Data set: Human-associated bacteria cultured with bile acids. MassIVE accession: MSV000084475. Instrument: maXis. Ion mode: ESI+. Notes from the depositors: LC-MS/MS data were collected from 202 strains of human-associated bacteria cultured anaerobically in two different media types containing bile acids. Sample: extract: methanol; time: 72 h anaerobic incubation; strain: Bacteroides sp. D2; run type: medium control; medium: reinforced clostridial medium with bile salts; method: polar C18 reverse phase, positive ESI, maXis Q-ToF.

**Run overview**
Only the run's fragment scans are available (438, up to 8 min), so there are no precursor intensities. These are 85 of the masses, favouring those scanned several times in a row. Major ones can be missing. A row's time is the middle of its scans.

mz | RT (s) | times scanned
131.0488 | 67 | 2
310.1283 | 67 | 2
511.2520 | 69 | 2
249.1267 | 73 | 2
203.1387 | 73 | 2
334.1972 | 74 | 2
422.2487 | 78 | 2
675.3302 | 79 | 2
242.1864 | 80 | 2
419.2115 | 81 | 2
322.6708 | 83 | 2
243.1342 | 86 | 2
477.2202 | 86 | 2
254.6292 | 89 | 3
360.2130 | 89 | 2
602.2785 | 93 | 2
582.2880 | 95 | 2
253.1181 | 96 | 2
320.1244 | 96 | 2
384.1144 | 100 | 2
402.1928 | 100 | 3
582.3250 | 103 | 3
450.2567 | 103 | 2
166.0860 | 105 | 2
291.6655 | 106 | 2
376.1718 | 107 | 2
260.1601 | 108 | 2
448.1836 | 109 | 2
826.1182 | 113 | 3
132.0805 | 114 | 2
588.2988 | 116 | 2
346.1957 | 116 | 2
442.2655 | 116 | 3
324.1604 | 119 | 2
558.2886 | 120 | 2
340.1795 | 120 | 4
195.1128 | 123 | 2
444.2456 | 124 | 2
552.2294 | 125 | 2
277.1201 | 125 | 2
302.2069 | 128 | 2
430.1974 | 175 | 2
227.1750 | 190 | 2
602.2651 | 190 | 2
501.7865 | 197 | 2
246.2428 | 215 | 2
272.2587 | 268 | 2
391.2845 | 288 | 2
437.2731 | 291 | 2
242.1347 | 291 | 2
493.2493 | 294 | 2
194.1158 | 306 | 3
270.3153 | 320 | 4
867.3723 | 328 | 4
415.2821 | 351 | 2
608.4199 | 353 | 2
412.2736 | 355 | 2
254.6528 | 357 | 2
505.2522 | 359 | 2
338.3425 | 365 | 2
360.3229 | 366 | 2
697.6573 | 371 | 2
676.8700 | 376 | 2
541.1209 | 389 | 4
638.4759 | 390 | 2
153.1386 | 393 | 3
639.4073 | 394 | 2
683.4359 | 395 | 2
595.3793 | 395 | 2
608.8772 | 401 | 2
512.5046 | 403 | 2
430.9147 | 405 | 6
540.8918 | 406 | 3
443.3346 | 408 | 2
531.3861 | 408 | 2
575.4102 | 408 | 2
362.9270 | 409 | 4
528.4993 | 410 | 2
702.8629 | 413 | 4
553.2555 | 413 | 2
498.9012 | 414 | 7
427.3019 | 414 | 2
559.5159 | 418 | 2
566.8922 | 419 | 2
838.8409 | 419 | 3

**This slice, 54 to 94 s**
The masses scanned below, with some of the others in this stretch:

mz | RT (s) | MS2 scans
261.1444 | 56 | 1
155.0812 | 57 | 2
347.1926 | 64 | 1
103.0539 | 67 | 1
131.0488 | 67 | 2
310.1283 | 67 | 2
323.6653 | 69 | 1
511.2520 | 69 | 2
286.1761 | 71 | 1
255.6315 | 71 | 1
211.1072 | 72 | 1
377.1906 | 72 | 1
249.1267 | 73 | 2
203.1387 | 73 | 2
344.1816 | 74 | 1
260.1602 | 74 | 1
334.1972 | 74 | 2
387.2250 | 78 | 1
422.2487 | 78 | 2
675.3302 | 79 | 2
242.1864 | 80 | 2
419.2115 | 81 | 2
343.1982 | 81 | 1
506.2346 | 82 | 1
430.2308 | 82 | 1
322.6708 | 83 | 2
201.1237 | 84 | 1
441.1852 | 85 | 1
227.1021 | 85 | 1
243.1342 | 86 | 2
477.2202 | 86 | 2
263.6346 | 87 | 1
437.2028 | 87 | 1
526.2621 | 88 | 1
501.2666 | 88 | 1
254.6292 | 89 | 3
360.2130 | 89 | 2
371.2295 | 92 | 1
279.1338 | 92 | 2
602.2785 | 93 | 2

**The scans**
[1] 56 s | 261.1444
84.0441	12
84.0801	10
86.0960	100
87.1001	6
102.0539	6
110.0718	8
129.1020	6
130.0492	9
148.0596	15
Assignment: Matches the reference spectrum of Leu-Glu. Formula C11H20N2O5, ion [M+H]+, structure C(N)(CC(C)C)C(=O)NC(CCC(=O)O)C(=O)O. Regioisomers cannot be ruled out by MS2.
Assigned peaks: m/z 148.0596 C5H10NO4+; m/z 130.0492 C5H8NO3+; m/z 129.1020 C6H13N2O+; m/z 102.0539 C4H8NO2+; m/z 86.0960 C5H12N+; m/z 84.0801 C5H10N+; m/z 84.0441 C4H6NO+

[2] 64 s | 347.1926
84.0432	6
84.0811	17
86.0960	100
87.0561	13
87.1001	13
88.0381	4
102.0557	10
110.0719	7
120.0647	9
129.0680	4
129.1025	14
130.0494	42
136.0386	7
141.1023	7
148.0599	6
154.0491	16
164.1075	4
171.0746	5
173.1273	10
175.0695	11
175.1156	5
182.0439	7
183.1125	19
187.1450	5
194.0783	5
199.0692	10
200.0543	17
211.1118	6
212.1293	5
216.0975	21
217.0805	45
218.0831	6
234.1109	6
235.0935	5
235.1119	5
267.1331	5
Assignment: C14H27N4O6+; most likely C14H26N4O6 as [M+H]+. No structure assigned. Confidence 0.99.
Assigned peaks: m/z 267.1331 C13H19N2O4+; m/z 235.0935 C8H15N2O6+; m/z 216.0975 C8H14N3O4+; m/z 212.1293 C11H18NO3+; m/z 187.1450 C9H19N2O2+; m/z 183.1125 C9H15N2O2+; m/z 182.0439 C8H8NO4+; m/z 164.1075 C10H14NO+; m/z 154.0491 C7H8NO3+; m/z 148.0599 C5H10NO4+; m/z 141.1023 C7H13N2O+; m/z 136.0386 C7H6NO2+; m/z 130.0494 C5H8NO3+; m/z 129.1025 C6H13N2O+; m/z 120.0647 C4H10NO3+; m/z 110.0719 C5H8N3+; m/z 102.0557 C4H8NO2+; m/z 87.0561 C3H7N2O+; m/z 86.0960 C5H12N+; m/z 84.0811 C5H10N+
Structure candidates for C14H26N4O6 [M+H]+, most likely first: Ile-Asn-Thr, CCC(C)C(N)C(=O)NC(CC(N)=O)C(=O)NC(C(=O)O)C(C)O, p=11%; Leu-Asn-Thr, CC(C)CC(N)C(=O)NC(CC(N)=O)C(=O)NC(C(=O)O)C(C)O, p=9%; not listed, p=80%

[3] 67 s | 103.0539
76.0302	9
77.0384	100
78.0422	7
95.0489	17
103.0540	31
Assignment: Ion formula C8H7+; adduct and structure open. Confidence 0.99.
Assigned peaks: m/z 103.0540 C8H7+ (precursor); m/z 77.0384 C6H5+ (loss of C2H2)

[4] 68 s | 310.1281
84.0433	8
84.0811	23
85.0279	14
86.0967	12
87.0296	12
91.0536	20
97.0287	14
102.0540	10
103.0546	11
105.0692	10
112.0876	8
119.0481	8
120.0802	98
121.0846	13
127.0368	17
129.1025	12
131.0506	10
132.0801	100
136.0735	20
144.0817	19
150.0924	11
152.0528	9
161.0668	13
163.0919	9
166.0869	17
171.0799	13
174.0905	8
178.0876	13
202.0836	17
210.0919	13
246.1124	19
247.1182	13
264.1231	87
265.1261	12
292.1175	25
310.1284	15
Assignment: Ion formula C15H20NO6+; adduct and structure open. Confidence 0.99.
Assigned peaks: m/z 310.1284 C15H20NO6+ (precursor); m/z 292.1175 C15H18NO5+ (loss of H2O); m/z 264.1231 C14H18NO4+ (loss of CH2O2); m/z 246.1124 C14H16NO3+ (loss of CH2O2 + H2O); m/z 210.0919 C14H12NO+; m/z 174.0905 C11H12NO+; m/z 171.0799 C12H11O+; m/z 166.0869 C9H12NO2+; m/z 144.0817 C10H10N+; m/z 132.0801 C9H10N+; m/z 120.0802 C8H10N+; m/z 119.0481 C8H7O+; m/z 105.0692 C8H9+; m/z 103.0546 C8H7+; m/z 102.0540 C4H8NO2+; m/z 97.0287 C5H5O2+; m/z 91.0536 C7H7+; m/z 86.0967 C5H12N+; m/z 85.0279 C4H5O2+; m/z 84.0811 C5H10N+
Structure candidates for C15H21NO7 [M+H-H2O]+, most likely first: O=CC(NC(Cc1ccccc1)C(=O)O)C(O)C(O)C(O)CO, p=27%; not listed, p=73%

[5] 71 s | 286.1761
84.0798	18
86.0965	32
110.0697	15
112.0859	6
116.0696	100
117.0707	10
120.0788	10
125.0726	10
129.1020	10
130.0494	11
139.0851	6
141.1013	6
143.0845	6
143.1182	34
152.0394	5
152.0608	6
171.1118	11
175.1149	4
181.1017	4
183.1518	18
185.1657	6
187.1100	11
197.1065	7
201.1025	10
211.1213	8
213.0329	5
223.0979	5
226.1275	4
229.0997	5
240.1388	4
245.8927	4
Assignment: C13H24N3O4+; most likely C13H23N3O4 as [M+H]+. No structure assigned. Confidence 0.93.
Assigned peaks: m/z 201.1025 C12H13N2O+; m/z 197.1065 C13H13N2+; m/z 187.1100 C11H13N3+•; m/z 185.1657 C10H21N2O+; m/z 171.1118 C8H15N2O2+; m/z 143.1182 C7H15N2O+; m/z 141.1013 C7H13N2O+; m/z 130.0494 C5H8NO3+; m/z 129.1020 C6H13N2O+; m/z 116.0696 C5H10NO2+; m/z 86.0965 C5H12N+; m/z 84.0798 C5H10N+

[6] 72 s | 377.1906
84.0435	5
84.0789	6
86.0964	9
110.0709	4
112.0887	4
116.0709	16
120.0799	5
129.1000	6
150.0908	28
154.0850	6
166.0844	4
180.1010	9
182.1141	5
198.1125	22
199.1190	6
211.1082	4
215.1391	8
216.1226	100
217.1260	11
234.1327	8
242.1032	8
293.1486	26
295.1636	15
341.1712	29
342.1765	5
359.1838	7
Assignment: C16H29N2O8+; most likely C16H28N2O8 as [M+H]+. No structure assigned. Confidence 0.96.
Assigned peaks: m/z 341.1712 C16H25N2O6+ (loss of 2 H2O); m/z 295.1636 C15H23N2O4+; m/z 293.1486 C15H21N2O4+; m/z 242.1032 C11H16NO5+; m/z 234.1327 C10H20NO5+; m/z 216.1226 C10H18NO4+; m/z 215.1391 C10H19N2O3+; m/z 211.1082 C10H15N2O3+; m/z 198.1125 C10H16NO3+; m/z 180.1010 C10H14NO2+; m/z 150.0908 C9H12NO+; m/z 120.0799 C8H10N+; m/z 116.0709 C5H10NO2+; m/z 86.0964 C5H12N+; m/z 84.0435 C4H6NO+
Structure candidates for C16H28N2O8 [M+H]+, most likely first: CC(C)C(NCC(=O)C(O)C(O)C(O)CO)C(=O)N1CCCC1C(=O)O (in silico), p=14%; not listed, p=86%

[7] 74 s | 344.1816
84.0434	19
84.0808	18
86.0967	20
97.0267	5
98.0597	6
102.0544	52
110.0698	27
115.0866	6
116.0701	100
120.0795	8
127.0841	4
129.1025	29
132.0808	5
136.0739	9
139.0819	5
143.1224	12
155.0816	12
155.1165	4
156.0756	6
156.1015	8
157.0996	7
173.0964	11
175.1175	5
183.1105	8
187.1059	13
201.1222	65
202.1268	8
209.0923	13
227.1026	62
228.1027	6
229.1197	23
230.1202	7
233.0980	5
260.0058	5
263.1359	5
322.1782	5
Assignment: C15H26N3O6+; most likely C15H25N3O6 as [M+H]+. No structure assigned. Confidence 0.97.
Assigned peaks: m/z 229.1197 C13H15N3O+•; m/z 228.1027 C14H14NO2+; m/z 227.1026 C10H15N2O4+; m/z 209.0923 C10H13N2O3+; m/z 201.1222 C9H17N2O3+; m/z 173.0964 C12H13O+; m/z 156.1015 C8H14NO2+; m/z 155.0816 C7H11N2O2+; m/z 132.0808 C9H10N+; m/z 129.1025 C6H13N2O+; m/z 116.0701 C5H10NO2+; m/z 115.0866 C5H11N2O+; m/z 102.0544 C4H8NO2+; m/z 98.0597 C5H8NO+; m/z 86.0967 C5H12N+; m/z 84.0808 C5H10N+
Structure candidates for C15H25N3O6 [M+H]+, most likely first: Glu-Val-Pro, CC(C)C(NC(=O)C(N)CCC(=O)O)C(=O)N1CCCC1C(=O)O, p=47%; Val-Glu-Pro, CC(C)C(N)C(=O)NC(CCC(=O)O)C(=O)N1CCCC1C(=O)O, p=3%; not listed, p=50%

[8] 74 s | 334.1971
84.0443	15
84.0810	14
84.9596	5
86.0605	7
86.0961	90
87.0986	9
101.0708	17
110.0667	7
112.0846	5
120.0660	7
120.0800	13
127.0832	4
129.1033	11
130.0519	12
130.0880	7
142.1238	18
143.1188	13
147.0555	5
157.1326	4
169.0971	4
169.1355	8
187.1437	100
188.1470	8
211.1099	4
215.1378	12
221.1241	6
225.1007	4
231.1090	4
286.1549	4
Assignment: C14H28N3O6+; most likely C14H27N3O6 as [M+H]+. No structure assigned. Confidence 0.96.
Assigned peaks: m/z 215.1378 C10H19N2O3+; m/z 187.1437 C9H19N2O2+; m/z 169.0971 C8H13N2O2+; m/z 157.1326 C8H17N2O+; m/z 147.0555 C8H7N2O+; m/z 143.1188 C7H15N2O+; m/z 130.0519 C8H6N2+•; m/z 120.0800 C8H10N+; m/z 120.0660 C4H10NO3+; m/z 101.0708 C4H9N2O+; m/z 86.0961 C5H12N+; m/z 86.0605 C4H8NO+; m/z 84.0810 C5H10N+; m/z 84.0443 C4H6NO+
Structure candidates for C14H27N3O6 [M+H]+, most likely first: Leu-Thr-Thr, CC(C)CC(N)C(=O)NC(C(=O)NC(C(=O)O)C(C)O)C(C)O, p=15%; Ile-Thr-Thr, CCC(C)C(N)C(=O)NC(C(=O)NC(C(=O)O)C(C)O)C(C)O, p=9%; not listed, p=76%

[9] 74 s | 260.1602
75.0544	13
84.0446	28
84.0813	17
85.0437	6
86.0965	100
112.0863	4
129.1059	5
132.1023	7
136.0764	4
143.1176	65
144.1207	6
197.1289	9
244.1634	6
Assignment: C11H22N3O4+; most likely C11H21N3O4 as [M+H]+. No structure assigned. Confidence 0.96.
Assigned peaks: m/z 197.1289 C10H17N2O2+ (loss of CH5NO2); m/z 143.1176 C7H15N2O+; m/z 136.0764 C8H10NO+; m/z 132.1023 C6H14NO2+; m/z 112.0863 C5H10N3+; m/z 86.0965 C5H12N+; m/z 84.0813 C5H10N+; m/z 84.0446 C4H6NO+; m/z 75.0544 C2H7N2O+
Structure candidates for C11H21N3O4 [M+H]+, most likely first: Gly-Ile-Ala, CCC(C)C(NC(=O)CN)C(=O)NC(C)C(=O)O, p=9%; Gly-Ala-Ile, CCC(C)C(NC(=O)C(C)NC(=O)CN)C(=O)O, p=6%; Ala-Gly-Ile, CCC(C)C(NC(=O)CNC(=O)C(C)N)C(=O)O, p=4%; Gly-Leu-Ala, CC(C)CC(NC(=O)CN)C(=O)NC(C)C(=O)O, p=3%; not listed, p=78%

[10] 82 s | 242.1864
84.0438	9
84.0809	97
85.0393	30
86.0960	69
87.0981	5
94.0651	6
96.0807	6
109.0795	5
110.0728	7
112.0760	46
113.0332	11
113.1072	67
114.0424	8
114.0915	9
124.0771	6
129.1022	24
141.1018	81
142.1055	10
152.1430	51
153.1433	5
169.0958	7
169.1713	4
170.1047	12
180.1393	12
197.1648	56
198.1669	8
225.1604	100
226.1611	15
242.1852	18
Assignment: C12H24N3O2+; most likely C12H23N3O2 as [M+H]+. No structure assigned. Confidence 0.72.
Assigned peaks: m/z 242.1852 C12H24N3O2+ (precursor); m/z 225.1604 C12H21N2O2+ (loss of NH3); m/z 197.1648 C11H21N2O+ (loss of CH3NO); m/z 180.1393 C11H18NO+ (loss of CH6N2O); m/z 152.1430 C10H18N+ (loss of C2H6N2O2); m/z 141.1018 C7H13N2O+; m/z 129.1022 C6H13N2O+; m/z 114.0915 C6H12NO+; m/z 113.1072 C6H13N2+; m/z 112.0760 C6H10NO+; m/z 96.0807 C6H10N+; m/z 94.0651 C6H8N+; m/z 86.0960 C5H12N+; m/z 85.0393 C3H5N2O+; m/z 84.0809 C5H10N+; m/z 84.0438 C4H6NO+
Structure candidates for C12H23N3O2 [M+H]+, most likely first: 3-(4-aminobutyl)-6-(2-methylpropyl)piperazine-2,5-dione, CC(C)CC1NC(=O)C(CCCCN)NC1=O, p=40%; 3-(4-aminobutyl)-6-[(2S)-butan-2-yl]piperazine-2,5-dione, CCC(C)C1NC(=O)C(CCCCN)NC1=O (in silico), p=10%; not listed, p=50%

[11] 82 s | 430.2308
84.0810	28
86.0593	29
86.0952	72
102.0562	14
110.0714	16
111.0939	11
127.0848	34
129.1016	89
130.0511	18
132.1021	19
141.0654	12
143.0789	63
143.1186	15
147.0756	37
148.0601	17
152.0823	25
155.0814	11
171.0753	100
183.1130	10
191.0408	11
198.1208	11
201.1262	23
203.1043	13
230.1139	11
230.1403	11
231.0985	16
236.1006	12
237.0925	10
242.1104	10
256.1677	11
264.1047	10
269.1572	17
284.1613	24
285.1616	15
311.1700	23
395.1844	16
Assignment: C18H32N5O7+; most likely C18H31N5O7 as [M+H]+. No structure assigned. Confidence 0.93.
Assigned peaks: m/z 311.1700 C14H23N4O4+; m/z 284.1613 C13H22N3O4+; m/z 242.1104 C5H16N5O6+; m/z 231.0985 C9H15N2O5+; m/z 230.1403 C12H16N5+; m/z 230.1139 C9H16N3O4+; m/z 203.1043 C11H13N3O+•; m/z 191.0408 C4H7N4O5+; m/z 183.1130 C9H15N2O2+; m/z 171.0753 C5H9N5O2+•; m/z 155.0814 C7H11N2O2+; m/z 152.0823 C7H10N3O+; m/z 148.0601 C5H10NO4+; m/z 147.0756 C5H11N2O3+; m/z 143.1186 C7H15N2O+; m/z 141.0654 C6H9N2O2+; m/z 132.1021 C6H14NO2+; m/z 129.1016 C6H13N2O+; m/z 110.0714 C5H8N3+; m/z 86.0593 C4H8NO+; m/z 84.0810 C5H10N+

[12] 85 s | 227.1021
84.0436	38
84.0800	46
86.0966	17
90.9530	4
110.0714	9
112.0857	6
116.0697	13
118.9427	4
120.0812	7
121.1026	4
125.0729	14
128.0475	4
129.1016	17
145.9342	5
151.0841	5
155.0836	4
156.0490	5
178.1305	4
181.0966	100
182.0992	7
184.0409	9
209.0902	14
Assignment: C10H15N2O4+; most likely C10H14N2O4 as [M+H]+. No structure assigned. Confidence 0.92. Class: Carboxylic acids and derivatives.
Assigned peaks: m/z 181.0966 C9H13N2O2+ (loss of CH2O2); m/z 129.1016 C6H13N2O+ (loss of C4H2O3); m/z 120.0812 C8H10N+; m/z 116.0697 C5H10NO2+; m/z 86.0966 C5H12N+; m/z 84.0800 C5H10N+; m/z 84.0436 C4H6NO+
Structure candidates for C10H14N2O4 [M+H]+, most likely first: Cyclo(Pro-Glu), O=C(O)CCC1NC(=O)C2CCCN2C1=O, p=29%; PyroGlu-Pro, O=C1CCC(C(=O)N2CCCC2C(=O)O)N1, p=5%; not listed, p=66%

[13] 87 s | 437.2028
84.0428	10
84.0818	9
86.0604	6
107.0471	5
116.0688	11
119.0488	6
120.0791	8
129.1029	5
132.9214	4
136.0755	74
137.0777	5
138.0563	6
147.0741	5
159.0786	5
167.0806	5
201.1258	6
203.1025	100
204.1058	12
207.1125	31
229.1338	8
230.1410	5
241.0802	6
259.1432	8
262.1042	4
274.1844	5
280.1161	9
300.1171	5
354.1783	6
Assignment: C20H29N4O7+; most likely C20H28N4O7 as [M+H]+. No structure assigned. Confidence 0.94.
Assigned peaks: m/z 262.1042 C9H16N3O6+; m/z 259.1432 C15H19N2O2+; m/z 229.1338 C14H17N2O+; m/z 207.1125 C11H15N2O2+; m/z 203.1025 C8H15N2O4+; m/z 167.0806 C8H11N2O2+; m/z 136.0755 C8H10NO+; m/z 129.1029 C6H13N2O+; m/z 119.0488 C8H7O+; m/z 86.0604 C4H8NO+

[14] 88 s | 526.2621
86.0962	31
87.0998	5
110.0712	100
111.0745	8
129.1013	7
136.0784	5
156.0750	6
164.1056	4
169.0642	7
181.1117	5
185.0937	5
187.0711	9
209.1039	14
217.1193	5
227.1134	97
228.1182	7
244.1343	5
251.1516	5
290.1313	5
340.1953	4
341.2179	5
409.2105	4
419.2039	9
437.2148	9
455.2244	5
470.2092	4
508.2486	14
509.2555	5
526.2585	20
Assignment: C22H36N7O8+; most likely C22H35N7O8 as [M+H]+. No structure assigned. Confidence 0.95. Class: Polypeptides.
Assigned peaks: m/z 526.2585 C22H36N7O8+ (precursor); m/z 508.2486 C22H34N7O7+ (loss of H2O); m/z 455.2244 C19H31N6O7+ (loss of C3H5NO); m/z 437.2148 C19H29N6O6+ (loss of C3H7NO2); m/z 419.2039 C19H27N6O5+; m/z 290.1313 C6H20N5O8+; m/z 244.1343 C15H18NO2+; m/z 209.1039 C9H13N4O2+; m/z 187.0711 C7H11N2O4+; m/z 169.0642 C12H9O+; m/z 110.0712 C5H8N3+; m/z 86.0962 C5H12N+
Structure candidates for C22H35N7O8 [M+H]+, most likely first: CCC(C)C(NC(=O)CNC(=O)C(N)CCC(=O)O)C(=O)NC(Cc1cnc[nH]1)C(=O)NC(C)C(=O)O (in silico), p=14%; CC(C)CC(NC(=O)CNC(=O)C(N)CCC(=O)O)C(=O)NC(Cc1cnc[nH]1)C(=O)NC(C)C(=O)O, p=8%; not listed, p=78%

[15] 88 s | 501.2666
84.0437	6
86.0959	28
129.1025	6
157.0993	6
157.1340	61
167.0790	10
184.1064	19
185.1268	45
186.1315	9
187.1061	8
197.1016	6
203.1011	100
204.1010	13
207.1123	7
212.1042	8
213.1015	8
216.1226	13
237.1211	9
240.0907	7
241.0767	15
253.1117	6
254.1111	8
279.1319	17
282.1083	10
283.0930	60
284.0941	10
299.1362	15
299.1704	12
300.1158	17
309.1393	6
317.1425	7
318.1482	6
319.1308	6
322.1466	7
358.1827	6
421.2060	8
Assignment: C21H37N6O8+; most likely C21H36N6O8 as [M+H]+. No structure assigned. Confidence 0.94.
Assigned peaks: m/z 317.1425 C7H21N6O8+; m/z 309.1393 C10H21N4O7+; m/z 300.1158 C7H18N5O8+; m/z 283.0930 C12H15N2O6+; m/z 282.1083 C12H16N3O5+; m/z 216.1226 C10H18NO4+; m/z 213.1015 C13H13N2O+; m/z 207.1123 C11H15N2O2+; m/z 204.1010 C12H14NO2+; m/z 197.1016 C7H17O6+; m/z 184.1064 C6H12N6O+•; m/z 157.1340 C8H17N2O+; m/z 129.1025 C6H13N2O+; m/z 86.0959 C5H12N+; m/z 84.0437 C4H6NO+
Structure candidates for C21H36N6O8 [M+H]+, most likely first: CC(C)CC(NC(=O)C(C)N)C(=O)NC(CC(N)=O)C(=O)N1CCCC1C(=O)NC(CO)C(=O)O (in silico), p=10%; not listed, p=90%

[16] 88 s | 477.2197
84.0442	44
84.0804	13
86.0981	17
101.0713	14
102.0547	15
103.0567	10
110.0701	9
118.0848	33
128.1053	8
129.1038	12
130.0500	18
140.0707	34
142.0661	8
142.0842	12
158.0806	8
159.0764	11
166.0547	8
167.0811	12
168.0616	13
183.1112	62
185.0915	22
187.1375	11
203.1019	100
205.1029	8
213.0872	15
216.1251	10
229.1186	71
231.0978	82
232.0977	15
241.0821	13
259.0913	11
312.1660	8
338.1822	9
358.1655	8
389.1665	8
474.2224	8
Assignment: C19H33N4O10+; most likely C19H32N4O10 as [M+H]+. No structure assigned. Confidence 0.94.
Assigned peaks: m/z 389.1665 C15H25N4O8+ (loss of C4H8O2); m/z 338.1822 C14H28NO8+; m/z 312.1660 C12H26NO8+; m/z 259.0913 C10H15N2O6+; m/z 241.0821 C10H13N2O5+; m/z 232.0977 C13H14NO3+; m/z 231.0978 C9H15N2O5+; m/z 229.1186 C10H17N2O4+; m/z 216.1251 C13H16N2O+•; m/z 213.0872 C9H13N2O4+; m/z 203.1019 C8H15N2O4+; m/z 185.0915 C8H13N2O3+; m/z 168.0616 C3H10N3O5+; m/z 167.0811 C8H11N2O2+; m/z 159.0764 C6H11N2O3+; m/z 158.0806 C7H12NO3+; m/z 140.0707 C7H10NO2+; m/z 130.0500 C5H8NO3+; m/z 102.0547 C4H8NO2+; m/z 101.0713 C4H9N2O+; m/z 84.0804 C5H10N+; m/z 84.0442 C4H6NO+
Structure candidates for C19H32N4O10 [M+H]+, most likely first: CC(C)C(NC(=O)C(CCC(=O)O)NC(=O)C(CCC(=O)O)NC(=O)C(N)C(C)O)C(=O)O (in silico), p=14%; not listed, p=86%

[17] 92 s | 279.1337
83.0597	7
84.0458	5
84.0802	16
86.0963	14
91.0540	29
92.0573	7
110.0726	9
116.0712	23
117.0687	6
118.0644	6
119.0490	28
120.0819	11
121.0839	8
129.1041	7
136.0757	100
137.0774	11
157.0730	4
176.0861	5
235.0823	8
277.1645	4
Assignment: tyrosyl-proline, NC(Cc1ccc(O)cc1)C(=O)N1CCCC1C(=O)O or a close isomer (C14H18N2O4, [M+H]+). Confidence 0.91.
Assigned peaks: m/z 136.0757 C8H10NO+; m/z 119.0490 C8H7O+; m/z 118.0644 C8H8N+; m/z 116.0712 C5H10NO2+; m/z 91.0540 C7H7+; m/z 86.0963 C5H12N+; m/z 84.0802 C5H10N+; m/z 83.0597 C4H7N2+

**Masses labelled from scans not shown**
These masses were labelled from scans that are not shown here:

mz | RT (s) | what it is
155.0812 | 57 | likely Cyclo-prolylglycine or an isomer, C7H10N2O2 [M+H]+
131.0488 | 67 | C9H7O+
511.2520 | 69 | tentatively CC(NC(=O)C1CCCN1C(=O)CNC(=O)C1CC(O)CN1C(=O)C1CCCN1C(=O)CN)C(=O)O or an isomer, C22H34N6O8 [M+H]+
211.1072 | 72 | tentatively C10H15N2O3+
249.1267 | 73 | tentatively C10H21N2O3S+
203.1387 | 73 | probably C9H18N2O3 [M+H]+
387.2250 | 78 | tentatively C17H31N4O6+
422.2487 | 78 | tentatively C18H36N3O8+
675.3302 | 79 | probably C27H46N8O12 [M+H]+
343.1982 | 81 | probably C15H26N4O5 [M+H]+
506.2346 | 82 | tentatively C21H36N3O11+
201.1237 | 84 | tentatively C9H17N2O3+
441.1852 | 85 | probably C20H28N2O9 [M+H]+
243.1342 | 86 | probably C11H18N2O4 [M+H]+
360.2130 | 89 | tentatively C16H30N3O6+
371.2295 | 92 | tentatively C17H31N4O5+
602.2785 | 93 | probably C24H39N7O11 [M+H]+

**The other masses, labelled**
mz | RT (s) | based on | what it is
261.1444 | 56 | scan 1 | putatively Leu-Glu or an isomer, C11H20N2O5 [M+H]+
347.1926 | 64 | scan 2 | probably C14H26N4O6 [M+H]+
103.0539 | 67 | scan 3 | C8H7+
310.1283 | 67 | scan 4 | C15H20NO6+
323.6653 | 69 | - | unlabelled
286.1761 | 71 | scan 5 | probably C13H23N3O4 [M+H]+
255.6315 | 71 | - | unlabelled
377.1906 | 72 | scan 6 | probably C16H28N2O8 [M+H]+
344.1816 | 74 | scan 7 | probably C15H25N3O6 [M+H]+
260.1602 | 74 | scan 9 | probably C11H21N3O4 [M+H]+
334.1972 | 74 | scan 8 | probably C14H27N3O6 [M+H]+
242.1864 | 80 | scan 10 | probably C12H23N3O2 [M+H]+
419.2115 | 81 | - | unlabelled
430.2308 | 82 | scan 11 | probably C18H31N5O7 [M+H]+
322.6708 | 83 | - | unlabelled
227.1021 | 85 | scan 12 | probably C10H14N2O4 [M+H]+
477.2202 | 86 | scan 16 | probably C19H32N4O10 [M+H]+
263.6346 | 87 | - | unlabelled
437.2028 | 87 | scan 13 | probably C20H28N4O7 [M+H]+
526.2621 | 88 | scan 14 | probably C22H35N7O8 [M+H]+
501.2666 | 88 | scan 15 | probably C21H36N6O8 [M+H]+
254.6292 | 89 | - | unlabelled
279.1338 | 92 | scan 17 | tyrosyl-proline or an isomer, C14H18N2O4 [M+H]+